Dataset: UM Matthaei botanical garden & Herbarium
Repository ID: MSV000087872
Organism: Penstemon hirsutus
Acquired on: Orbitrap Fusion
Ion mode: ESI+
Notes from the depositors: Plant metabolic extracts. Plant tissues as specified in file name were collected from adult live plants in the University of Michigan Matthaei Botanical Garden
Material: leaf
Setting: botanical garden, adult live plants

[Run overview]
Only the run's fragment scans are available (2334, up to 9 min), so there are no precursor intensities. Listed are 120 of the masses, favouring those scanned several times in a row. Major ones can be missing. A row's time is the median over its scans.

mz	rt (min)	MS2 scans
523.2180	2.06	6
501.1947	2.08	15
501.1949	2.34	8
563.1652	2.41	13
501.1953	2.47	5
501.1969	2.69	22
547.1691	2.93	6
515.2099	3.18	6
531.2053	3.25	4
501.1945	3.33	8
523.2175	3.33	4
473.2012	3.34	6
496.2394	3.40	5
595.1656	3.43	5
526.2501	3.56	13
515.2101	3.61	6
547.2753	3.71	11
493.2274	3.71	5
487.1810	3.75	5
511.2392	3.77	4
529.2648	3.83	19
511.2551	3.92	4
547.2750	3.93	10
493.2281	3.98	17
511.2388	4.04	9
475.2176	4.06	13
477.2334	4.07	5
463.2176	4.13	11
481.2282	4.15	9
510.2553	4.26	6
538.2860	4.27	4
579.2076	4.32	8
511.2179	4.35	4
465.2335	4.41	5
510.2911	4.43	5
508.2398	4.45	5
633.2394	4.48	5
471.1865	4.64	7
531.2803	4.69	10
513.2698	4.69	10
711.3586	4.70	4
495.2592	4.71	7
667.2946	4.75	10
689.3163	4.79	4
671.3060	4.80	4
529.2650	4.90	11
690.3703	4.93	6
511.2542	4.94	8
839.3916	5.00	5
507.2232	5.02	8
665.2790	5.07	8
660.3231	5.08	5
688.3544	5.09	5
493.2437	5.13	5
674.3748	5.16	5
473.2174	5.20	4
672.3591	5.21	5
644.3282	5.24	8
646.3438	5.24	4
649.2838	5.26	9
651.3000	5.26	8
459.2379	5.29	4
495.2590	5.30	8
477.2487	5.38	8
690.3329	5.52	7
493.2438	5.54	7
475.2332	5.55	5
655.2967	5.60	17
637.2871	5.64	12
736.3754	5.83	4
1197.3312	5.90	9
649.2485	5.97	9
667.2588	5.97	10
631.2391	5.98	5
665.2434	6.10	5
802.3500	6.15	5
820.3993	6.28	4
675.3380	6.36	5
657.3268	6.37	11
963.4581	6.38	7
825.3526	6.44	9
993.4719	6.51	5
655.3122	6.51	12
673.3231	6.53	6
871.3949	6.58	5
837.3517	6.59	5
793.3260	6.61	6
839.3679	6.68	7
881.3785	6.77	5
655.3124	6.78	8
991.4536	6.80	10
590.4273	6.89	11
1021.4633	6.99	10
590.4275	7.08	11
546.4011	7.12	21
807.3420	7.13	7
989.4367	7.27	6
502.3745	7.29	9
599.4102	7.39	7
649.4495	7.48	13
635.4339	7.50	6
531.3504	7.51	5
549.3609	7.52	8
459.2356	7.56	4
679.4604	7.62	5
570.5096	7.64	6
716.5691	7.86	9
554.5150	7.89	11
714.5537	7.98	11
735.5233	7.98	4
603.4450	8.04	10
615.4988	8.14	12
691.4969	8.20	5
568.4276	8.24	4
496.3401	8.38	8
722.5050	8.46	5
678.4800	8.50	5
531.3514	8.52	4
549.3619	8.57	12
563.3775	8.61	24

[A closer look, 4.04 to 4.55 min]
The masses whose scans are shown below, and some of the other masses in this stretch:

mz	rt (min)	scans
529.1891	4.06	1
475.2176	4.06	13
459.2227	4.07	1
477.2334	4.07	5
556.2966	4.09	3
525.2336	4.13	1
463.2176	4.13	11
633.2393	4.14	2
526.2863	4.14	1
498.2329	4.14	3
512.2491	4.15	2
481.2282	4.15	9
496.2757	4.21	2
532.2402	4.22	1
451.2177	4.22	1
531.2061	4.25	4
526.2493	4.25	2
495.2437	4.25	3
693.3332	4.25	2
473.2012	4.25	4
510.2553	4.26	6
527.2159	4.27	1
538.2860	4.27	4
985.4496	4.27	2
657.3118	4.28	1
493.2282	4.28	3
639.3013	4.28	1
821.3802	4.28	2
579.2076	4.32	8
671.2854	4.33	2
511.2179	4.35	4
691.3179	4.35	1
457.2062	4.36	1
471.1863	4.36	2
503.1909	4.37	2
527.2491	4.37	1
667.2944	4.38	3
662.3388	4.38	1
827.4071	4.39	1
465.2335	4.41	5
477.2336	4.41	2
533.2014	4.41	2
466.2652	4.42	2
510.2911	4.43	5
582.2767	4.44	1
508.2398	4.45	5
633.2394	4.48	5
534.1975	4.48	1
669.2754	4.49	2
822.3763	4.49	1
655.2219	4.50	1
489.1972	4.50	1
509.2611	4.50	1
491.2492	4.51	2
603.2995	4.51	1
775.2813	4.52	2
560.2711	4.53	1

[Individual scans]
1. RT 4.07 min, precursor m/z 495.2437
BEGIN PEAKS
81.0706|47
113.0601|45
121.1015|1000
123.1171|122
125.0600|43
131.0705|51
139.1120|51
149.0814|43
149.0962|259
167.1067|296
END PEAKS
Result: C22H39O12+; most likely C22H38O12 as [M+H]+. No structure assigned.
Assigned peaks:
- 81.0706 C6H9+
- 113.0601 C6H9O2+
- 123.1171 C9H15+
- 125.0600 C7H9O2+
- 131.0705 C6H11O3+
- 139.1120 C9H15O+
- 149.0814 C6H13O4+

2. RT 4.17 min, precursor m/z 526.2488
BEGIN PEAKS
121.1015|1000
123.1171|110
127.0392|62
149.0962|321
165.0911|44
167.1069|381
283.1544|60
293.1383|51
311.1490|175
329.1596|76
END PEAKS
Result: [M+NH4]+ of C22H36O13; a weak lead is CC(=CCOC1OC(CO)C(O)C(O)C1O)CCC=C(C)C(=O)OC1OC(CO)C(O)C(O)C1O or something close to it.
Assigned peaks:
- 123.1171 C9H15+
- 127.0392 C6H7O3+
- 283.1544 C15H23O5+
- 329.1596 C16H25O7+
Structure candidates for C22H36O13 [M+NH4]+, most likely first:
- CC(=CCOC1OC(CO)C(O)C(O)C1O)CCC=C(C)C(=O)OC1OC(CO)C(O)C(O)C1O, p=20%
- 6-O-Oleuropeoylsucrose, CC(C)(O)C1CC=C(C(=O)OCC2OC(OC3(CO)OC(CO)C(O)C3O)C(O)C(O)C2O)CC1, p=3%
- something else, p=77%

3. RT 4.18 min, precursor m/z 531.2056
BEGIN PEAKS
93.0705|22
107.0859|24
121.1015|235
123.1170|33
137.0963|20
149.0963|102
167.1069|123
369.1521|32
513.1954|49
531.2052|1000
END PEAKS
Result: Appears at about the same time as scan 2, and the two masses fit one molecule, C22H36O13, as [M+NH4]+ there and [M+Na]+ here. That would make the ion C22H36NaO13+.
Assigned peaks:
- 93.0705 C7H9+
- 107.0859 C8H11+
- 123.1170 C9H15+
- 137.0963 C9H13O+
- 369.1521 C16H26NaO8+
- 513.1954 C22H34NaO12+ loss of H2O
- 531.2052 C22H36NaO13+ (precursor)

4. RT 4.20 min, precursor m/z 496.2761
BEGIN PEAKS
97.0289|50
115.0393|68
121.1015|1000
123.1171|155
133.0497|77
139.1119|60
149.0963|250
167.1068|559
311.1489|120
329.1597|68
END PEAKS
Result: Ion formula probably C22H42NO11+. This ion alone may not settle the call.
Assigned peaks:
- 97.0289 C5H5O2+
- 115.0393 C5H7O3+
- 123.1171 C9H15+
- 133.0497 C5H9O4+
- 139.1119 C9H15O+

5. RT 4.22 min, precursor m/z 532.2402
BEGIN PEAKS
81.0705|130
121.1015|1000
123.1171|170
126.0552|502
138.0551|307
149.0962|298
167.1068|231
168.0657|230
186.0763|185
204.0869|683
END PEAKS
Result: C24H38NO12+; most likely C24H37NO12 as [M+H]+. No structure assigned.
Assigned peaks:
- 81.0705 C6H9+
- 123.1171 C9H15+
- 126.0552 C6H8NO2+
- 138.0551 C7H8NO2+
- 168.0657 C8H10NO3+
- 186.0763 C8H12NO4+
- 204.0869 C8H14NO5+

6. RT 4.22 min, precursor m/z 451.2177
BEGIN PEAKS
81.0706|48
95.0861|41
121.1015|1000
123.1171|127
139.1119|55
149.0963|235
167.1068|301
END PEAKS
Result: Ion formula probably C20H35O11+.
Assigned peaks:
- 81.0706 C6H9+
- 95.0861 C7H11+
- 123.1171 C9H15+
- 139.1119 C9H15O+

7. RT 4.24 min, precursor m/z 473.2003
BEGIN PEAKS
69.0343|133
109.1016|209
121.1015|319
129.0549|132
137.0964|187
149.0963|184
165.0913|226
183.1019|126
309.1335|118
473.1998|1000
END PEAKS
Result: Ion formula probably C22H33O11+.
Assigned peaks:
- 69.0343 C4H5O+
- 109.1016 C8H13+
- 129.0549 C6H9O3+
- 137.0964 C9H13O+
- 183.1019 C10H15O3+
- 309.1335 C16H21O6+
- 473.1998 C22H33O11+ (precursor)

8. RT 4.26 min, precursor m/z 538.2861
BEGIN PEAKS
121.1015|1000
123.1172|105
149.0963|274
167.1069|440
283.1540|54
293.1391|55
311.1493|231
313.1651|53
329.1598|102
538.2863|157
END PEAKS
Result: C24H44NO12+; most likely C24H40O12 as [M+NH4]+. No structure assigned.
Assigned peaks:
- 123.1172 C9H15+
- 283.1540 C15H23O5+
- 293.1391 C16H21O5+
- 313.1651 C16H25O6+
- 329.1598 C16H25O7+
- 538.2863 C24H44NO12+ (precursor)

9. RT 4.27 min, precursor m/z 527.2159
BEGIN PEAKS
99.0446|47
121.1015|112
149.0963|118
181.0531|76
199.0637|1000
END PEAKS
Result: Formula candidates: C22H39O12S+, score 0.13.

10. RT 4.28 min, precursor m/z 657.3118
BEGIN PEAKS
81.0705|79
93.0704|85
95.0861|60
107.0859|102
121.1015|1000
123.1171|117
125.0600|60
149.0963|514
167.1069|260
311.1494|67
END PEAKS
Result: The ion is C32H49O14+.
Assigned peaks:
- 81.0705 C6H9+
- 93.0704 C7H9+
- 95.0861 C7H11+
- 107.0859 C8H11+
- 123.1171 C9H15+
- 125.0600 C7H9O2+
- 311.1494 C16H23O6+

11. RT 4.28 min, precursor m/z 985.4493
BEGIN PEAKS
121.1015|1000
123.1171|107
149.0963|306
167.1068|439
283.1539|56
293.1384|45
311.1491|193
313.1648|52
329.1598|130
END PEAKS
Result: Ion formula probably C44H73O24+.
Assigned peaks:
- 123.1171 C9H15+
- 283.1539 C15H23O5+
- 293.1384 C16H21O5+
- 311.1491 C16H23O6+
- 313.1648 C16H25O6+
- 329.1598 C16H25O7+

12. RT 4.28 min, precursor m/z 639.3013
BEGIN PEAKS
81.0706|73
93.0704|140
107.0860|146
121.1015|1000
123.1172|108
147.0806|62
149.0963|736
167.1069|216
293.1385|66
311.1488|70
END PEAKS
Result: The ion is C32H47O13+.
Assigned peaks:
- 81.0706 C6H9+
- 93.0704 C7H9+
- 107.0860 C8H11+
- 123.1172 C9H15+
- 293.1385 C16H21O5+
- 311.1488 C16H23O6+

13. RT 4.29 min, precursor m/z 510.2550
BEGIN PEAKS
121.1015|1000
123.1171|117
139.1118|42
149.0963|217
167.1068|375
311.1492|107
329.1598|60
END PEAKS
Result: C22H40NO12+; most likely C22H36O12 as [M+NH4]+. No structure assigned.
Assigned peaks:
- 123.1171 C9H15+
- 139.1118 C9H15O+
- 329.1598 C16H25O7+

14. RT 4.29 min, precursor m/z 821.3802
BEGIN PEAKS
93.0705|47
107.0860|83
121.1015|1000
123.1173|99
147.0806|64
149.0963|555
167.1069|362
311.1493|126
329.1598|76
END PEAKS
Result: Ion formula probably C38H61O19+.
Assigned peaks:
- 93.0705 C7H9+
- 107.0860 C8H11+
- 123.1173 C9H15+
- 311.1493 C16H23O6+
- 329.1598 C16H25O7+

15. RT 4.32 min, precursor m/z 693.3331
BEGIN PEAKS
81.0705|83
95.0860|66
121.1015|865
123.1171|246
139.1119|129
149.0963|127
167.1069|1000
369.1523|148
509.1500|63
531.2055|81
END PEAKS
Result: The ion is C32H53O16+.
Assigned peaks:
- 81.0705 C6H9+
- 95.0860 C7H11+
- 123.1171 C9H15+
- 139.1119 C9H15O+
- 509.1500 C20H29O15+
- 531.2055 C24H35O13+

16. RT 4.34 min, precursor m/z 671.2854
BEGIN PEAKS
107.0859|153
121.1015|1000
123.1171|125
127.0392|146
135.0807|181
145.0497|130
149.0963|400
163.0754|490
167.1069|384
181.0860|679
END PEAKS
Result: Small ions: 127.0392 C6H7O3+, 123.1171 C9H15+, 107.0859 C8H11+. Formula candidates: C39H43O10+, score 0.50.

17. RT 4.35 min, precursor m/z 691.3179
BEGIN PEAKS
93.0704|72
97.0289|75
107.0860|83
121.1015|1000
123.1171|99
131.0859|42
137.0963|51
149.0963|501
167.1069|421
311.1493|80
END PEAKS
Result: Ion formula probably C32H51O16+.
Assigned peaks:
- 93.0704 C7H9+
- 97.0289 C5H5O2+
- 107.0860 C8H11+
- 123.1171 C9H15+
- 131.0859 C10H11+
- 137.0963 C9H13O+
- 311.1493 C16H23O6+

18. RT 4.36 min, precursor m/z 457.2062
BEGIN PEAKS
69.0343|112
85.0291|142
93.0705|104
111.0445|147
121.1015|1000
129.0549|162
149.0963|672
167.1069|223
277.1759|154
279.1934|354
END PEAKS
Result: Small ions: 129.0549 C6H9O3+, 111.0445 C6H7O2+, 93.0705 C7H9+, 85.0291 C4H5O2+, 69.0343 C4H5O+.

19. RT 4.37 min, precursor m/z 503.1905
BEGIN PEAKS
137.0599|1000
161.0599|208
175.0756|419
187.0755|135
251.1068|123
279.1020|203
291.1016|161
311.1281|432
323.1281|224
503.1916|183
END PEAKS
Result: The ion is C26H31O10+.
Assigned peaks:
- 137.0599 C8H9O2+
- 161.0599 C10H9O2+
- 175.0756 C11H11O2+
- 187.0755 C12H11O2+
- 251.1068 C17H15O2+
- 279.1020 C18H15O3+
- 291.1016 C19H15O3+
- 311.1281 C19H19O4+
- 323.1281 C20H19O4+
- 503.1916 C26H31O10+ (precursor)

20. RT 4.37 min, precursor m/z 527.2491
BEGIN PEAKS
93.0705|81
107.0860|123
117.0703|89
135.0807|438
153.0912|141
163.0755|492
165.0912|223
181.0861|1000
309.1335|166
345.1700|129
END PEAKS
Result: C26H39O11+; most likely C26H38O11 as [M+H]+. No structure assigned. Likely class: Prenol lipids.
Assigned peaks:
- 93.0705 C7H9+
- 107.0860 C8H11+
- 117.0703 C9H9+
- 153.0912 C9H13O2+
- 181.0861 C10H13O3+
- 309.1335 C16H21O6+
- 345.1700 C20H25O5+

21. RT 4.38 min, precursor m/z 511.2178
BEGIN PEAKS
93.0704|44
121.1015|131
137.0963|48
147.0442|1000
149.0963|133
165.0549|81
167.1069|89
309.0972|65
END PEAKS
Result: C25H35O11+; most likely C25H34O11 as [M+H]+. No structure assigned.
Assigned peaks:
- 93.0704 C7H9+
- 137.0963 C9H13O+
- 147.0442 C9H7O2+
- 165.0549 C9H9O3+
- 309.0972 C15H17O7+

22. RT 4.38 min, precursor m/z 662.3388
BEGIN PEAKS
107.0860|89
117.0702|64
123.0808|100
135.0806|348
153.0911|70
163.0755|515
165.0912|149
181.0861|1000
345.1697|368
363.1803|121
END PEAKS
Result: C31H52NO14+; most likely C31H48O14 as [M+NH4]+. No structure assigned. This ion alone may not settle the call.
Assigned peaks:
- 107.0860 C8H11+
- 117.0702 C9H9+
- 123.0808 C8H11O+
- 153.0911 C9H13O2+
- 181.0861 C10H13O3+
- 345.1697 C20H25O5+
- 363.1803 C20H27O6+

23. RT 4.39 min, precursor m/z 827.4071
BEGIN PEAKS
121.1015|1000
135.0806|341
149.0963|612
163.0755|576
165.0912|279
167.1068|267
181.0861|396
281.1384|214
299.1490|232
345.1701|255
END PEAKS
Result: Ion formula probably C39H64NaO17+. This ion alone may not settle the call.
Assigned peaks:
- 181.0861 C10H13O3+
- 281.1384 C15H21O5+
- 299.1490 C15H23O6+
- 345.1701 C20H25O5+

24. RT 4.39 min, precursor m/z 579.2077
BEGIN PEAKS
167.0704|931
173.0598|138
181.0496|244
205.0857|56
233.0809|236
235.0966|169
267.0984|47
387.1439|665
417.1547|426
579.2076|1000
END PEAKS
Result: The ion is C28H35O13+. Likely class: Lignan glycosides.
Assigned peaks:
- 167.0704 C9H11O3+
- 173.0598 C11H9O2+
- 181.0496 C9H9O4+
- 205.0857 C12H13O3+
- 233.0809 C13H13O4+
- 235.0966 C13H15O4+
- 387.1439 C21H23O7+
- 417.1547 C22H25O8+
- 579.2076 C28H35O13+ (precursor)
Structure candidates for C28H36O14 [M+H-H2O]+, most likely first:
- COc1cc(C2OCC3(OC4OC(CO)C(O)C(O)C4O)C(c4cc(OC)c(O)c(OC)c4)OCC23)cc(OC)c1O, p=15%
- something else, p=85%

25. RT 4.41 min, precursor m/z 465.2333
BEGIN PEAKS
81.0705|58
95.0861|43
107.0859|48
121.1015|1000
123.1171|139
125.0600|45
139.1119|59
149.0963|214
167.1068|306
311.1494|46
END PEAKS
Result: C21H37O11+; most likely C21H36O11 as [M+H]+. No structure assigned.
Assigned peaks:
- 81.0705 C6H9+
- 95.0861 C7H11+
- 107.0859 C8H11+
- 123.1171 C9H15+
- 125.0600 C7H9O2+
- 139.1119 C9H15O+

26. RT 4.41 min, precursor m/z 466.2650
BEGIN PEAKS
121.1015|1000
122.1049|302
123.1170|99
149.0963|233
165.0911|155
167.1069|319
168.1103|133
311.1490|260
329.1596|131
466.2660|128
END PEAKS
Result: C21H40NO10+; most likely C21H36O10 as [M+NH4]+. No structure assigned.
Assigned peaks:
- 123.1170 C9H15+
- 466.2660 C21H40NO10+ (precursor)

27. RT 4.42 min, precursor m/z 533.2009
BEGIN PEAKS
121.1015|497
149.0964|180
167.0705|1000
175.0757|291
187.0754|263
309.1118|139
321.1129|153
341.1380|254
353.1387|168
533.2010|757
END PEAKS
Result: Appears at about the same time as scan 21, and together they fit one molecule, C25H34O11, as [M+H]+ there and [M+Na]+ here. That would make the ion C25H34NaO11+.
Assigned peaks:
- 167.0705 C9H11O3+
- 175.0757 C11H11O2+
- 187.0754 C12H11O2+
- 533.2010 C25H34NaO11+ (precursor)

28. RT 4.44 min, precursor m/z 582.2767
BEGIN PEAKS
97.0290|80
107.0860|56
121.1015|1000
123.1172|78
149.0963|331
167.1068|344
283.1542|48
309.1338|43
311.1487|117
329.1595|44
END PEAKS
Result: Formula candidates: C25H44NO14+, score 0.87. The first would be C25H40O14 as [M+NH4]+. Assuming C25H44NO14+: fragment formulas: 329.1595 C16H25O7+, 311.1487 C16H23O6+, 309.1338 C16H21O6+, 283.1542 C15H23O5+, 123.1172 C9H15+, 107.0860 C8H11+, 97.0290 C5H5O2+.

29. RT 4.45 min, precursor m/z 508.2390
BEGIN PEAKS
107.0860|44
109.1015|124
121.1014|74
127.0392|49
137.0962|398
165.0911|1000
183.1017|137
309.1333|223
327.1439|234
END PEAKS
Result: C22H38NO12+; most likely C22H34O12 as [M+NH4]+. No structure assigned.
Assigned peaks:
- 107.0860 C8H11+
- 109.1015 C8H13+
- 127.0392 C6H7O3+
- 137.0962 C9H13O+
- 183.1017 C10H15O3+
- 327.1439 C16H23O7+

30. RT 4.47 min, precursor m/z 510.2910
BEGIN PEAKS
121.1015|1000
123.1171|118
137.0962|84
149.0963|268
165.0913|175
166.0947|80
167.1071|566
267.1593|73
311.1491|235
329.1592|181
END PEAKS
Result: C23H44NO11+; most likely C23H40O11 as [M+NH4]+. No structure assigned.
Assigned peaks:
- 123.1171 C9H15+
- 137.0962 C9H13O+
- 267.1593 C15H23O4+

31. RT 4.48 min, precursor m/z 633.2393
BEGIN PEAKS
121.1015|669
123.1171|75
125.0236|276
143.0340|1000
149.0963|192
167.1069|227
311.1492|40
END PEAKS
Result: The ion is C28H41O16+.
Assigned peaks:
- 123.1171 C9H15+
- 125.0236 C6H5O3+
- 143.0340 C6H7O4+
- 311.1492 C16H23O6+

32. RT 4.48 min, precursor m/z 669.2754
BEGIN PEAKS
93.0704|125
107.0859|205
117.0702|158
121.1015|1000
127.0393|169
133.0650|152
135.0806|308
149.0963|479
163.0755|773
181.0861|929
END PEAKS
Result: The ion is C32H45O15+.
Assigned peaks:
- 93.0704 C7H9+
- 107.0859 C8H11+
- 117.0702 C9H9+
- 127.0393 C6H7O3+
- 133.0650 C9H9O+
- 181.0861 C10H13O3+

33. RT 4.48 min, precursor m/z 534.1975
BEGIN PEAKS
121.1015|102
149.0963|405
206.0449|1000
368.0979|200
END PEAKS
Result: Ion formula probably C26H32NO11+. Likely class: Saccharolipids.
Assigned peaks:
- 206.0449 C10H8NO4+
- 368.0979 C16H18NO9+

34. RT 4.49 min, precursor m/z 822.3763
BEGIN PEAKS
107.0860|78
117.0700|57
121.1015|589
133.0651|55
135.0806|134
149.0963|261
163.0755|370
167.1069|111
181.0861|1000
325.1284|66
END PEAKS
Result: Small ions: 117.0700 C9H9+, 107.0860 C8H11+.

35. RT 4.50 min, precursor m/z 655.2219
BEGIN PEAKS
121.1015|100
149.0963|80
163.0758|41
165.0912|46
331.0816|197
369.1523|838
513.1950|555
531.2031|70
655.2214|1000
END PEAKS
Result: The ion is C28H40NaO16+. This ion alone may not settle the call.
Assigned peaks:
- 331.0816 C17H15O7+
- 369.1523 C16H26NaO8+
- 531.2031 C22H36NaO13+
- 655.2214 C28H40NaO16+ (precursor)

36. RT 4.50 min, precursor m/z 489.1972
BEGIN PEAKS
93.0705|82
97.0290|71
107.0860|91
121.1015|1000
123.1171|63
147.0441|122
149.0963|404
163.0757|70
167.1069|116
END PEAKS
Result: The ion is C22H33O12+.
Assigned peaks:
- 93.0705 C7H9+
- 97.0290 C5H5O2+
- 107.0860 C8H11+
- 123.1171 C9H15+
- 147.0441 C9H7O2+

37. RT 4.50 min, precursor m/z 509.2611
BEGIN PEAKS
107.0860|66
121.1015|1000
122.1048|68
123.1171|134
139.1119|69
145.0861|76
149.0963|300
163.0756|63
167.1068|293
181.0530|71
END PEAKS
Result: Ion formula probably C23H41O12+. This ion alone may not settle the call.
Assigned peaks:
- 107.0860 C8H11+
- 123.1171 C9H15+
- 139.1119 C9H15O+
- 145.0861 C7H13O3+

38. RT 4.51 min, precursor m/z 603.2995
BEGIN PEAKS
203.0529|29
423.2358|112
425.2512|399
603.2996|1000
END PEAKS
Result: C27H48NaO13+; most likely C27H48O13 as [M+Na]+. No structure assigned.
Assigned peaks:
- 203.0529 C6H12NaO6+
- 423.2358 C21H36NaO7+
- 425.2512 C21H38NaO7+
- 603.2996 C27H48NaO13+ (precursor)
Structure candidates for C27H48O13 [M+Na]+, most likely first:
- C=CC(C)(CCC=C(C)CCC(OC1OC(CO)C(O)C(O)C1O)C(C)(C)O)OC1OC(CO)C(O)C(O)C1O (in silico), p=13%
- C=CC(C)(CCC=C(C)CCC(O)C(C)(C)OC1OC(CO)C(O)C(O)C1O)OC1OC(CO)C(O)C(O)C1O (in silico), p=5%
- something else, p=82%

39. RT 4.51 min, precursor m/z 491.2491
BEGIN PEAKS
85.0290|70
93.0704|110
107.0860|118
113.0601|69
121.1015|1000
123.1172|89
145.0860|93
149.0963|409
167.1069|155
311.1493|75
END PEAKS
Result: C23H39O11+; most likely C23H38O11 as [M+H]+. No structure assigned.
Assigned peaks:
- 85.0290 C4H5O2+
- 93.0704 C7H9+
- 107.0860 C8H11+
- 113.0601 C6H9O2+
- 123.1172 C9H15+
- 145.0860 C7H13O3+
- 311.1493 C16H23O6+

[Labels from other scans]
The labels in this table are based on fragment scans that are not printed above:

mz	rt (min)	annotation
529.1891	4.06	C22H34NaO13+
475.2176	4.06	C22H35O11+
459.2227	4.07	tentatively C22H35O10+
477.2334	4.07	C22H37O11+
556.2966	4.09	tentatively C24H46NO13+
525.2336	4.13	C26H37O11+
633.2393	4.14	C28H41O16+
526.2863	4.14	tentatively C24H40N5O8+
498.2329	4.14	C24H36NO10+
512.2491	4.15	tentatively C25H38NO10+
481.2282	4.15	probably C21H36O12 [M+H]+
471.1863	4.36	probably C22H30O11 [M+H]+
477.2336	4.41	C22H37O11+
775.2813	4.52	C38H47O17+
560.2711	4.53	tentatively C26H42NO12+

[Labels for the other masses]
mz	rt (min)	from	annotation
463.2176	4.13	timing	probably [M+H-H2O]+ of the molecule that gives 481.2282 (C21H36O12)
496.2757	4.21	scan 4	tentatively C22H42NO11+
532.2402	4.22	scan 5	probably C24H37NO12 [M+H]+
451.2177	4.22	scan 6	tentatively C20H35O11+
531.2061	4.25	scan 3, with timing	probably [M+Na]+ of the molecule that gives 526.2493 (C22H36O13)
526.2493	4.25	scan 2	tentatively CC(=CCOC1OC(CO)C(O)C(O)C1O)CCC=C(C)C(=O)OC1OC(CO)C(O)C(O)C1O or an isomer, C22H36O13 [M+NH4]+
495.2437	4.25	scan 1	probably C22H38O12 [M+H]+
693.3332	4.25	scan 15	C32H53O16+
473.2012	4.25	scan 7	tentatively C22H33O11+
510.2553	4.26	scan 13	probably C22H36O12 [M+NH4]+
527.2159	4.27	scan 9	unassigned
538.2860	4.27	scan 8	probably C24H40O12 [M+NH4]+
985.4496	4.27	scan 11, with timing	probably [2M+H]+ of the molecule that gives 510.2553 (C22H36O12)
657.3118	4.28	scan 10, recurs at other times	C32H49O14+ (perhaps background, or a peak's tail)
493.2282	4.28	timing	probably [M+H]+ of the molecule that gives 510.2553 (C22H36O12)
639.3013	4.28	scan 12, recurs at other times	C32H47O13+ (perhaps background, or a peak's tail)
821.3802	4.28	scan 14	tentatively C38H61O19+
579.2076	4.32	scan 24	C28H35O13+
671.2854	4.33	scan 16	unassigned
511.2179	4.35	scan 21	probably C25H34O11 [M+H]+
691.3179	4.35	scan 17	tentatively C32H51O16+
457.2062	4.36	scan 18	unassigned
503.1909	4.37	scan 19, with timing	C26H31O10+, though it may just be [M+K]+ of the molecule that gives 465.2335 (C21H36O11)
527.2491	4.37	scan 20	probably C26H38O11 [M+H]+
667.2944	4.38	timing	probably [M+Na]+ of the molecule that gives 662.3388 (C31H48O14)
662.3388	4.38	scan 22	probably C31H48O14 [M+NH4]+
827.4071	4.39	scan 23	tentatively C39H64NaO17+
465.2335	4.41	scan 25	probably C21H36O11 [M+H]+
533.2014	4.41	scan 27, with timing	probably [M+Na]+ of the molecule that gives 511.2179 (C25H34O11)
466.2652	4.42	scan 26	probably C21H36O10 [M+NH4]+
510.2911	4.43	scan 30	probably C23H40O11 [M+NH4]+
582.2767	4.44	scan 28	unassigned
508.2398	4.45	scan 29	probably C22H34O12 [M+NH4]+
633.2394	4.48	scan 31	C28H41O16+
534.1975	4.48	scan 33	tentatively C26H32NO11+
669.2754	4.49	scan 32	C32H45O15+
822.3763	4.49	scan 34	unassigned
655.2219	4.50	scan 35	probably C28H40NaO16+
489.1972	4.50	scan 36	C22H33O12+
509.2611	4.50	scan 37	tentatively C23H41O12+
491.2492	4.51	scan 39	probably C23H38O11 [M+H]+
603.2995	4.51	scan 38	probably C27H48O13 [M+Na]+

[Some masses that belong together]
- At 4.15 min, 2 masses probably come from one molecule, C21H36O12: 481.2282 [M+H]+ and 463.2176 [M+H-H2O]+.
- At 4.25 min, 2 masses probably come from one molecule, tentatively CC(=CCOC1OC(CO)C(O)C(O)C1O)CCC=C(C)C(=O)OC1OC(CO)C(O)C(O)C1O or an isomer (C22H36O13): 526.2493 [M+NH4]+ and 531.2061 [M+Na]+.
- At 4.26 min, 3 masses probably come from one molecule, C22H36O12: 510.2553 [M+NH4]+, 493.2282 [M+H]+ and 985.4496 [2M+H]+.
- At 4.35 min, 2 masses probably come from one molecule, C25H34O11: 511.2179 [M+H]+ and 533.2014 [M+Na]+.
- At 4.38 min, 2 masses probably come from one molecule, C31H48O14: 662.3388 [M+NH4]+ and 667.2944 [M+Na]+.